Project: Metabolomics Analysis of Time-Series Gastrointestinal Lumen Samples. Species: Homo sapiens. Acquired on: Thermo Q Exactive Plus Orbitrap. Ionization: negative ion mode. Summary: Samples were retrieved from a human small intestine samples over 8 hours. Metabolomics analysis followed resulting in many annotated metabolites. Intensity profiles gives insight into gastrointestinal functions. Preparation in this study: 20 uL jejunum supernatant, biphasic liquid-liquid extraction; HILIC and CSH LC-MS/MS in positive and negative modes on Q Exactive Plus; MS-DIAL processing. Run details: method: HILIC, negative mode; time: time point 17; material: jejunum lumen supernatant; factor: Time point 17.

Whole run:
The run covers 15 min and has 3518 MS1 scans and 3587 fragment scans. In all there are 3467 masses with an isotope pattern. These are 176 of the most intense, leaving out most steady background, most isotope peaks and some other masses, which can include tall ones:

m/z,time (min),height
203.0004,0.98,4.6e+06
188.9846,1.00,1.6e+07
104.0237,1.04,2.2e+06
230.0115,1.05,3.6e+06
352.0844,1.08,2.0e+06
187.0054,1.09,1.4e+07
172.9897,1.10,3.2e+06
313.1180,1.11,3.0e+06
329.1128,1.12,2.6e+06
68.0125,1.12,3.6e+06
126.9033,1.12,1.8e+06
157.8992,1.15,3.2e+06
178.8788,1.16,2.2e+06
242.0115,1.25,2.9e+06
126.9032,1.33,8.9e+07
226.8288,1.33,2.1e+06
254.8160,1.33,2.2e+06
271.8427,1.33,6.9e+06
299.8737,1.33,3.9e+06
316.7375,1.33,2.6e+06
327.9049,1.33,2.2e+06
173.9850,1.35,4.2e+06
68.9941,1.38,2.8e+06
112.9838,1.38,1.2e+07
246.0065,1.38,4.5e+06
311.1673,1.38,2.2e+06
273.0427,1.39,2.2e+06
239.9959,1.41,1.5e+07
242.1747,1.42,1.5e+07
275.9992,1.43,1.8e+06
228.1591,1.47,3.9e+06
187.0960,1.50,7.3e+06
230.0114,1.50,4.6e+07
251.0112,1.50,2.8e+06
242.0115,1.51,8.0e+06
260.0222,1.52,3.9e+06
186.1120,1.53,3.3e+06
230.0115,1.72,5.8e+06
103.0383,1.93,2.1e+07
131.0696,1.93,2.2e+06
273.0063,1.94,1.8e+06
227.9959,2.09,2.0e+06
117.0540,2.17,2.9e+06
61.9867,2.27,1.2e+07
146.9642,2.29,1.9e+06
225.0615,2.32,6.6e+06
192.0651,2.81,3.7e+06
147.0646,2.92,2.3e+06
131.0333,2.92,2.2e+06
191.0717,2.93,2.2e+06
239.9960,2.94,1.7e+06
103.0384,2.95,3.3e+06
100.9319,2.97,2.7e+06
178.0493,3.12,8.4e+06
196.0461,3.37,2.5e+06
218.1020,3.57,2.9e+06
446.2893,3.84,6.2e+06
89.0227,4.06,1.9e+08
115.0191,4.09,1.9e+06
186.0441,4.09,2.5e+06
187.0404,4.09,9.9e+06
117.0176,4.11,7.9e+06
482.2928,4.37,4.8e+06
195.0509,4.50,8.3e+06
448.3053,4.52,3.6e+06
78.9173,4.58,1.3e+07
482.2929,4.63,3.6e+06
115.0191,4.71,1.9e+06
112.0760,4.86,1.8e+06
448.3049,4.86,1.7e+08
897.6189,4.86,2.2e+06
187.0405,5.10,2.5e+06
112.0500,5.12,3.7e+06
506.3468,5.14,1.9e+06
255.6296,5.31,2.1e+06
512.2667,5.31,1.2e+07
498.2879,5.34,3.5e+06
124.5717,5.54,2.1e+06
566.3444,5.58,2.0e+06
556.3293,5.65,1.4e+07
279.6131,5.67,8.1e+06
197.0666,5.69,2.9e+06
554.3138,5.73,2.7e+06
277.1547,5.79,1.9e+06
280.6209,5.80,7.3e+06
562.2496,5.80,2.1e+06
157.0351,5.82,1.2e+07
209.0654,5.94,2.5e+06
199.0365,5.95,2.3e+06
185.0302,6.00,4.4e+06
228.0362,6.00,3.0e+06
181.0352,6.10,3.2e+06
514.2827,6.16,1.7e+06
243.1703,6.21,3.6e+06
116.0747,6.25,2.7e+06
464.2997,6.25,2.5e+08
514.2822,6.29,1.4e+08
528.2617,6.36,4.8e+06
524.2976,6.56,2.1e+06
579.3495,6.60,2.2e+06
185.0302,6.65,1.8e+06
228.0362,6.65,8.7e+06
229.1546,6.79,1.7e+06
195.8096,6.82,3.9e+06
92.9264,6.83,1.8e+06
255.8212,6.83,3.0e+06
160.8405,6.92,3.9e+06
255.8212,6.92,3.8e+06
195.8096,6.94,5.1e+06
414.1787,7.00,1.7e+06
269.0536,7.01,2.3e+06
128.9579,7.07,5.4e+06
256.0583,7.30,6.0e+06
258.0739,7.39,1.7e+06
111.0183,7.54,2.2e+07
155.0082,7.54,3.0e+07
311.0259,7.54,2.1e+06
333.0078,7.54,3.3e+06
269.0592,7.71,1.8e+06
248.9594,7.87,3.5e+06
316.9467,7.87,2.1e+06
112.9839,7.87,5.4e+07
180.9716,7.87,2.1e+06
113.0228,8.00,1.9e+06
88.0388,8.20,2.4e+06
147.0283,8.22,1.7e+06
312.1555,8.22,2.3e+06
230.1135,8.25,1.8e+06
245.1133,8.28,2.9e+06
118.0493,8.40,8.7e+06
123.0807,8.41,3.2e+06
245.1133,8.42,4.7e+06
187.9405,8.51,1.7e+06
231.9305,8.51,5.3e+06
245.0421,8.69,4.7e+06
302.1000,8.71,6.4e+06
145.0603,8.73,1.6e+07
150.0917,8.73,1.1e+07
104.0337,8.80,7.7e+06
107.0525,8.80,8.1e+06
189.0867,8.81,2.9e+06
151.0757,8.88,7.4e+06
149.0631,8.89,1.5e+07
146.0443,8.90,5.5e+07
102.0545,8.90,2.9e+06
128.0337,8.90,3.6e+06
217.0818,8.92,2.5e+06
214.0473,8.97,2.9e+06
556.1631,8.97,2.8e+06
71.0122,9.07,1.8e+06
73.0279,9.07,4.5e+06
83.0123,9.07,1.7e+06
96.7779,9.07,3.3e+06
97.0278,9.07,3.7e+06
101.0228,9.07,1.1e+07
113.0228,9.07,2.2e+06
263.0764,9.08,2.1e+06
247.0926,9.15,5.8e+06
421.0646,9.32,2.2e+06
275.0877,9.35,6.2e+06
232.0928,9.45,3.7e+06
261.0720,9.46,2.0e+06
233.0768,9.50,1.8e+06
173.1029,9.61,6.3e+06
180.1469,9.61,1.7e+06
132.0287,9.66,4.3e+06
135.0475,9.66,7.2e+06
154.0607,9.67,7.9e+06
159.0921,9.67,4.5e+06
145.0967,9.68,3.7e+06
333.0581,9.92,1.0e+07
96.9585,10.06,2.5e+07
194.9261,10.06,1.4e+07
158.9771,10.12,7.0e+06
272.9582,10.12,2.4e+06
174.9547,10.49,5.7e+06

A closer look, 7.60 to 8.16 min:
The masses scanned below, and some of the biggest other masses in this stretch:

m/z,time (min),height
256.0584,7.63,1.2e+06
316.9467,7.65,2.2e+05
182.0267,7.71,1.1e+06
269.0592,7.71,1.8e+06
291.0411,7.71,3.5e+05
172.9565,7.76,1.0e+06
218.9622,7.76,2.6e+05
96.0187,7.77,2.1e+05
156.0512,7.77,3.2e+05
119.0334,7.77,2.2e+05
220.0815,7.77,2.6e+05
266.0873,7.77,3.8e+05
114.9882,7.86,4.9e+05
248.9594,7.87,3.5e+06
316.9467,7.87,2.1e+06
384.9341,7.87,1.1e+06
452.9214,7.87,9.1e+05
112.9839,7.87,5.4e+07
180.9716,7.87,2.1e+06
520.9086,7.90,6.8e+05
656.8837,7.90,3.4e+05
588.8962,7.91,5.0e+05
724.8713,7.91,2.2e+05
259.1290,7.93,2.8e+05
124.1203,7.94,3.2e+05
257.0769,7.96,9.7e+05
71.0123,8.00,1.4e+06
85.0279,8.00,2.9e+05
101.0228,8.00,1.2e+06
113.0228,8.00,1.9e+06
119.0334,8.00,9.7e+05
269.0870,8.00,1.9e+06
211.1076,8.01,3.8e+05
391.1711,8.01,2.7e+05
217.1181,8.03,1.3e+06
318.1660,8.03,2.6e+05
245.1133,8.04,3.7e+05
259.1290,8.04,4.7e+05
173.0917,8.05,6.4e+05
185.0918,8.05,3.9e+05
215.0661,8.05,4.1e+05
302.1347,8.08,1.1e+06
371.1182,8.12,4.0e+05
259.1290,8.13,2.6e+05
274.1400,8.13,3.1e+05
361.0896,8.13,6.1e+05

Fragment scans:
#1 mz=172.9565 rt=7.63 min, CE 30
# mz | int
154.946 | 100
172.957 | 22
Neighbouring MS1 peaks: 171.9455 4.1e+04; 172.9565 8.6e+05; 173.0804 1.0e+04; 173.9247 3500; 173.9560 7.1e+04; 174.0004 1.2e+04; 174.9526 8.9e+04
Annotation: Reads as inorganic or metal-containing ion. This scan alone may not settle the call.

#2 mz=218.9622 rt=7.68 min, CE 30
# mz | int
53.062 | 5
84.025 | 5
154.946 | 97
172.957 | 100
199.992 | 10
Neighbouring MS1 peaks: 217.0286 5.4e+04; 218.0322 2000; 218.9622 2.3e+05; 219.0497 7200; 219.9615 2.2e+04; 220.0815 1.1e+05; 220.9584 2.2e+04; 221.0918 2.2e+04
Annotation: Losses from the precursor: CH2O2 to 172.957, CH2O2 + H2O to 154.946. Ranked ion formulas (unconfirmed): C6H4ClN2O3S-, score 0.28. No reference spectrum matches.

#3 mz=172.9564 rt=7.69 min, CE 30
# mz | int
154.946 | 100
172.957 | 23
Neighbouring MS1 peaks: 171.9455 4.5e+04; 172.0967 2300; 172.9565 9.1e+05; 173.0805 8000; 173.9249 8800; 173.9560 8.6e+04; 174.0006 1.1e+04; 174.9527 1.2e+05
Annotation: Reads as inorganic or metal-containing ion. This scan alone may not settle the call.

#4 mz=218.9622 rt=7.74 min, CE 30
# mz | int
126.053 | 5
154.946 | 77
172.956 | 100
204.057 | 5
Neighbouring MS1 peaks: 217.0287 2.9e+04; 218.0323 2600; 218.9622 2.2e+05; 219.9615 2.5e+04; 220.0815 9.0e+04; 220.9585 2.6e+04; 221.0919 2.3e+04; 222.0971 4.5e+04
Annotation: Losses from the precursor: CH2O2 to 172.956, CH2O2 + H2O to 154.946. No confident formula. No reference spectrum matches.

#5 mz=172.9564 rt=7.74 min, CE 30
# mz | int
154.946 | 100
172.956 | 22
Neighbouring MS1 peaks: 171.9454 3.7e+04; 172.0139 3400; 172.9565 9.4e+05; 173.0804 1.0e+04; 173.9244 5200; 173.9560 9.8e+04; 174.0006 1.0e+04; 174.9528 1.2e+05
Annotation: Reads as inorganic or metal-containing ion. This scan alone may not settle the call.

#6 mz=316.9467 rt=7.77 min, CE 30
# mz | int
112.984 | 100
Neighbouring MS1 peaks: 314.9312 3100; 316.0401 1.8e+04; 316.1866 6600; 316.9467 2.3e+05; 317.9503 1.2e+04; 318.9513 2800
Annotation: Reads as salt cluster ion (C5H5O10Na4-). This scan alone may not settle the call.

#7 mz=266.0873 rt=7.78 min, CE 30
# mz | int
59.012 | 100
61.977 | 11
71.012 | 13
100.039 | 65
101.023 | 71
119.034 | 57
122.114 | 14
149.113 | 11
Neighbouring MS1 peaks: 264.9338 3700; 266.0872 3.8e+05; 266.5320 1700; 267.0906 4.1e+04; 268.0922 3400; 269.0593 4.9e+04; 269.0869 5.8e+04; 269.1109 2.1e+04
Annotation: C8H15NO6, seen as [M+HCOO]-. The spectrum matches N-acetylglucosamine, CC(O)=NC1C(O)OC(CO)C(O)C1O (MSI level 2). Ambiguous: N-Acetyl-D-Mannosamine (CC(=O)NC(C=O)C(O)C(O)C(O)CO) fits too.
Assigned peaks: 59.012 = C2H3O2-; 71.012 = C3H3O2-; 100.039 = C4H6NO2-; 101.023 = C4H5O3-; 119.034 = C4H7O4-

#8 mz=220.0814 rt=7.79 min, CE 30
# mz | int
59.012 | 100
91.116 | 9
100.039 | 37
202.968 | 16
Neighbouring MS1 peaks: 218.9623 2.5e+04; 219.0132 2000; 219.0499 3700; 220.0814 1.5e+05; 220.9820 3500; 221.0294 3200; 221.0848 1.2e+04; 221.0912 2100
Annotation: Elutes with scan 7, and the two masses fit one molecule, C8H15NO6, as [M+HCOO]- there and [M-H]- here. That would make the ion C8H14NO6-.
Assigned peaks: 59.012 = C2H3O2-; 100.039 = C4H6NO2-

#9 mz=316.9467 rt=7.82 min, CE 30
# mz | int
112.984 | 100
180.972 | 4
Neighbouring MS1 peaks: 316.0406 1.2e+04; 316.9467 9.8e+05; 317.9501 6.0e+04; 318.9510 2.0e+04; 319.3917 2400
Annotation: Reads as salt cluster ion (C5H5O10Na4-).

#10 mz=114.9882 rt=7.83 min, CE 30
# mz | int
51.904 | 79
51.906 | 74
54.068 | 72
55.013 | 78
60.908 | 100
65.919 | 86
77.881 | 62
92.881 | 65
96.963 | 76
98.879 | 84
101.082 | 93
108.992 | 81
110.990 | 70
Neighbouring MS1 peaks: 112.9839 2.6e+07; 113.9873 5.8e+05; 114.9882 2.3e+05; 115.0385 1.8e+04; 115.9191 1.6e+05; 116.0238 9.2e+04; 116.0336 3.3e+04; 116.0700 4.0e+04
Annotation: Reads as inorganic or metal-containing ion.

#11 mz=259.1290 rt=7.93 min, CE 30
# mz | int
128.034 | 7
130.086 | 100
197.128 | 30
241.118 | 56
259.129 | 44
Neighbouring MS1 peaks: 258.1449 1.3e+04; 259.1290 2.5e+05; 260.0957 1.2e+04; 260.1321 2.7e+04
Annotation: Ion C11H19N2O5-, likely [M-H]- of C11H20N2O5; structure open. Likely class: Carboxylic acids and derivatives.
Structure candidates for C11H20N2O5 [M-H]-, most likely first: Glu-Leu, CC(C)CC(NC(=O)C(N)CCC(=O)O)C(=O)O (22%); glutamylisoleucine, CCC(C)C(NC(=O)C(N)CCC(=O)O)C(=O)O (11%); other (67%)
Assigned peaks: 128.034 = C5H6NO3-; 130.086 = C6H12NO2-; 197.128 = C10H17N2O2- (CH2O3 lost); 241.118 = C11H17N2O4- (H2O lost); 259.129 = C11H19N2O5- (precursor)

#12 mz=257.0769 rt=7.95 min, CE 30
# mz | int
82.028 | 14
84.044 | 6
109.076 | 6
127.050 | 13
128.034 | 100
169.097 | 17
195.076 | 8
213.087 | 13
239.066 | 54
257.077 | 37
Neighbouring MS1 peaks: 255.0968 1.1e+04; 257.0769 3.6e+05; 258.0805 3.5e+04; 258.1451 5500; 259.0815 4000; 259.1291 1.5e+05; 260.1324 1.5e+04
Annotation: The ion is C10H13N2O6-.
Assigned peaks: 82.028 = C4H4NO-; 84.044 = C4H6NO-; 109.076 = C6H9N2-; 127.050 = C5H7N2O2-; 128.034 = C5H6NO3-; 169.097 = C8H13N2O2- (C2O4 lost); 195.076 = C9H11N2O3- (CH2O3 lost); 213.087 = C9H13N2O4- (CO2 lost); 239.066 = C10H11N2O5- (H2O lost); 257.077 = C10H13N2O6- (precursor)

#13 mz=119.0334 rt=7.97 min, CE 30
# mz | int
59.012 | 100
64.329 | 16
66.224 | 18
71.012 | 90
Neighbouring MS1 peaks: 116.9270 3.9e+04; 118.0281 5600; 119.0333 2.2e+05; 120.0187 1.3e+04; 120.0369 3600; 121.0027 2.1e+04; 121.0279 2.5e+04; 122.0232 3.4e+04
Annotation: The ion is C4H7O4-.
Assigned peaks: 59.012 = C2H3O2- (C2H4O2 lost); 71.012 = C3H3O2- (CH4O2 lost)

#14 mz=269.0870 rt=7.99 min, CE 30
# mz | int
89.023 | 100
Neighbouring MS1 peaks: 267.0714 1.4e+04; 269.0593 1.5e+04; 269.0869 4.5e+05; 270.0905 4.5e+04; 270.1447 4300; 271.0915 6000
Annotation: The ion is C9H17O9-.
Assigned peaks: 89.023 = C3H5O3-

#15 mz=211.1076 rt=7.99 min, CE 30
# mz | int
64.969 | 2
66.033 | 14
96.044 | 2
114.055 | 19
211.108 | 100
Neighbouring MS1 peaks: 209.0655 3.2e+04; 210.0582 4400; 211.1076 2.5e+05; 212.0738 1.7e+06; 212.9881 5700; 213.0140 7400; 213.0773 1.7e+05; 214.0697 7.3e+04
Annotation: Ion C10H15N2O3-, likely [M-H]- of C10H16N2O3; structure open. Likely class: Carboxylic acids and derivatives.
Structure candidates for C10H16N2O3 [M-H]-, most likely first: Pro-Pro, O=C(O)C1CCCN1C(=O)C1CCCN1 (46%); other (54%)
Assigned peaks: 66.033 = C4H4N-; 96.044 = C5H6NO-; 114.055 = C5H8NO2- (C5H7NO lost); 211.108 = C10H15N2O3- (precursor)

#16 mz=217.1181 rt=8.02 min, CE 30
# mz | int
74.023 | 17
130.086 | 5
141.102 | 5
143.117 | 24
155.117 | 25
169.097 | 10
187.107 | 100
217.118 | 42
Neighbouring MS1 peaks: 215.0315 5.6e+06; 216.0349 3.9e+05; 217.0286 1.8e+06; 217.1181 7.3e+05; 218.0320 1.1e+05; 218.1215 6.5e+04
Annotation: Ion C9H17N2O4-, likely [M-H]- of C9H18N2O4; structure open.
Structure candidates for C9H18N2O4 [M-H]-, most likely first: Leu-Ser, CC(C)CC(N)C(=O)NC(CO)C(=O)O (16%); isoleucylserine, CCC(C)C(N)C(=O)NC(CO)C(=O)O (11%); other (73%)
Assigned peaks: 74.023 = C2H4NO2-; 130.086 = C6H12NO2- (C3H5NO2 lost); 141.102 = C7H13N2O- (C2H4O3 lost); 143.117 = C7H15N2O- (C2H2O3 lost); 155.117 = C8H15N2O- (CH2O3 lost); 169.097 = C8H13N2O2- (CH4O2 lost); 187.107 = C8H15N2O3- (CH2O lost); 217.118 = C9H17N2O4- (precursor)

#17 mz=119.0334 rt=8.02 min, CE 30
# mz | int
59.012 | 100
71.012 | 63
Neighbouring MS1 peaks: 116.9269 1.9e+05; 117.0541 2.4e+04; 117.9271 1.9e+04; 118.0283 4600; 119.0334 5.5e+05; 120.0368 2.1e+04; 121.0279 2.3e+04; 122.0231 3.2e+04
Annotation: The ion is C4H7O4-.
Assigned peaks: 59.012 = C2H3O2- (C2H4O2 lost); 71.012 = C3H3O2- (CH4O2 lost)

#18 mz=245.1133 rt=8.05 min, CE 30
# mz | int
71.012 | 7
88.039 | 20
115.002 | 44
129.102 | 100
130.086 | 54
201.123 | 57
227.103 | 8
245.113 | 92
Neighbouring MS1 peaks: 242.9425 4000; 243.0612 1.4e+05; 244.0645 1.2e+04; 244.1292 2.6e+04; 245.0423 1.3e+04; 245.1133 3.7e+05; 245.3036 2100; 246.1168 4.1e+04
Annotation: The ion is C10H17N2O5-.
Assigned peaks: 71.012 = C3H3O2-; 88.039 = C3H6NO2-; 115.002 = C4H3O4-; 129.102 = C6H13N2O-; 130.086 = C6H12NO2-; 201.123 = C9H17N2O3- (CO2 lost); 227.103 = C10H15N2O4- (H2O lost); 245.113 = C10H17N2O5- (precursor)

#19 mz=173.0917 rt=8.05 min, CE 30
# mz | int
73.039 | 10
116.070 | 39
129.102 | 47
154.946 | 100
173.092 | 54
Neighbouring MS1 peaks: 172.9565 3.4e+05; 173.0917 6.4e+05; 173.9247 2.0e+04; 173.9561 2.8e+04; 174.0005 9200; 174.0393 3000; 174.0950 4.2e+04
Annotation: Tentative composition C7H13N2O3-.

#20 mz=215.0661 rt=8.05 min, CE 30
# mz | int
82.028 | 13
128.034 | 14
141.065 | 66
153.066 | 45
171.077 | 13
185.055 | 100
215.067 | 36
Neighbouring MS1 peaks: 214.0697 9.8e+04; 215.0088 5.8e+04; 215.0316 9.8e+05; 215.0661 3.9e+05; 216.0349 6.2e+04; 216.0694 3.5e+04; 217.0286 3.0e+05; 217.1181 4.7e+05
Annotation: [M-H]- of C8H12N2O5; probably O=C1CCC(C(=O)NC(CO)C(=O)O)N1 or a near isomer. Likely class: Carboxylic acids and derivatives. The spectrum may be mixed.
Assigned peaks: 82.028 = C4H4NO-; 128.034 = C5H6NO3- (C3H5NO2 lost); 141.065 = C6H9N2O2- (C2H2O3 lost); 153.066 = C7H9N2O2- (CH2O3 lost); 171.077 = C7H11N2O3- (CO2 lost); 185.055 = C7H9N2O4- (CH2O lost); 215.067 = C8H11N2O5- (precursor)

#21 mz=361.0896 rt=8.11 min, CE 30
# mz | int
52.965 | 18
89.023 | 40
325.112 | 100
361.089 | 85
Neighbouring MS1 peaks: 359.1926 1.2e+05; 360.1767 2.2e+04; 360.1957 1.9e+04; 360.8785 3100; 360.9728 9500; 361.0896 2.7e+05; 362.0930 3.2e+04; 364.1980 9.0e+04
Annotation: Ion C12H22ClO10-, likely [M+Cl]- of C12H22O10; structure open. This ion alone may not settle the call.
Assigned peaks: 89.023 = C3H5O3-; 325.112 = C12H21O10- (HCl lost); 361.089 = C12H22ClO10- (precursor)

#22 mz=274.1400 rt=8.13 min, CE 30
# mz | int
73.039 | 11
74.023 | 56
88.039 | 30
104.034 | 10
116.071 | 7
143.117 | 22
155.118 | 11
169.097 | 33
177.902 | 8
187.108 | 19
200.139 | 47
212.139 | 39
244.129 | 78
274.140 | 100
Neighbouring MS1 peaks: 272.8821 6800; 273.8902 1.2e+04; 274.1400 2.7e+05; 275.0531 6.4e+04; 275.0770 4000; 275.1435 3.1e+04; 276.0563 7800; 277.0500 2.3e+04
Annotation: Ion C11H20N3O5-, likely [M-H]- of C11H21N3O5; structure open.
Assigned peaks: 73.039 = C2H5N2O-; 74.023 = C2H4NO2-; 88.039 = C3H6NO2-; 104.034 = C3H6NO3-; 116.071 = C5H10NO2-; 143.117 = C7H15N2O-; 155.118 = C8H15N2O-; 169.097 = C8H13N2O2-; 187.108 = C8H15N2O3- (C3H5NO2 lost); 200.139 = C9H18N3O2- (C2H2O3 lost); 212.139 = C10H18N3O2- (CH2O3 lost); 244.129 = C10H18N3O4- (CH2O lost); 274.140 = C11H20N3O5- (precursor)

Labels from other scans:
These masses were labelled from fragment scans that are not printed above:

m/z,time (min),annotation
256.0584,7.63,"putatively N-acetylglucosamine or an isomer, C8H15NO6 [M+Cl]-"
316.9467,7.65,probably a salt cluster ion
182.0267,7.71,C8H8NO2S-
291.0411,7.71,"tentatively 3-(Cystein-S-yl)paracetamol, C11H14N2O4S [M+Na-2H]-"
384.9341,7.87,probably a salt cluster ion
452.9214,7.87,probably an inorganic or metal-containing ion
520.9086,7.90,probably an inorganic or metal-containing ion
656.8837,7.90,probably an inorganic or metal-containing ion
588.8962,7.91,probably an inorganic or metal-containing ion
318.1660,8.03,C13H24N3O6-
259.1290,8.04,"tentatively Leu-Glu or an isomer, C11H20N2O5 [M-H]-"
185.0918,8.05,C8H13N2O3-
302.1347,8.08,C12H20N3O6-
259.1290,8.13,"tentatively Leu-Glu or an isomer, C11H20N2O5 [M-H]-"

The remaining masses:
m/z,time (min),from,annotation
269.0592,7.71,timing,probably [M-H]- of the molecule that gives 291.0411 (tentatively 3-(Cystein-S-yl)paracetamol)
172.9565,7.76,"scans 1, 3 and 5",probably an inorganic or metal-containing ion
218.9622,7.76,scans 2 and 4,unassigned
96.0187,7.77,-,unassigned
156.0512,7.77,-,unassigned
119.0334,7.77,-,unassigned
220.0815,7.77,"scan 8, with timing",probably [M-H]- of the molecule that gives 266.0873 (putatively N-acetylglucosamine or an isomer)
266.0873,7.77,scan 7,"putatively N-acetylglucosamine or an isomer, C8H15NO6 [M+HCOO]-"
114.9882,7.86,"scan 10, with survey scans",probably an isotope peak of 112.9839
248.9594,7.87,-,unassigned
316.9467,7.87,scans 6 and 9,probably a salt cluster ion
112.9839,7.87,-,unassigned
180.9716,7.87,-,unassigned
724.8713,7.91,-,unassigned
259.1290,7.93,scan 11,probably C11H20N2O5 [M-H]-
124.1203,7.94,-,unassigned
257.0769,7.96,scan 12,C10H13N2O6-
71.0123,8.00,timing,probably an in-source fragment of the molecule that gives 119.0334 (C4H7O4-)
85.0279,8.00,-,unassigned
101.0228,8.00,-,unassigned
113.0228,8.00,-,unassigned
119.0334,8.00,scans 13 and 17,C4H7O4-
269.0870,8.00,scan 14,C9H17O9-
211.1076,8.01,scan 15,probably C10H16N2O3 [M-H]-
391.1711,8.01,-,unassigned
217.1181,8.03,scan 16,probably C9H18N2O4 [M-H]-
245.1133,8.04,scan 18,C10H17N2O5-
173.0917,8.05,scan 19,tentatively C7H13N2O3-
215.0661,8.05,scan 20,"likely O=C1CCC(C(=O)NC(CO)C(=O)O)N1 or an isomer, C8H12N2O5 [M-H]- (the spectrum may be mixed)"
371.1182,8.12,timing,probably [M+HCOO]- of the molecule that gives 361.0896 (C12H22O10)
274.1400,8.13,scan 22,probably C11H21N3O5 [M-H]-
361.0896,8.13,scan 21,probably C12H22O10 [M+Cl]-

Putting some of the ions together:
- At 7.71 min, 2 masses probably come from one molecule, tentatively 3-(Cystein-S-yl)paracetamol (C11H14N2O4S): 291.0411 [M+Na-2H]- and 269.0592 [M-H]-.
- At 7.77 min, 2 masses probably come from one molecule, putatively N-acetylglucosamine or an isomer (C8H15NO6): 266.0873 [M+HCOO]- and 220.0815 [M-H]-.
- At 8.13 min, 2 masses probably come from one molecule, C12H22O10: 361.0896 [M+Cl]- and 371.1182 [M+HCOO]-.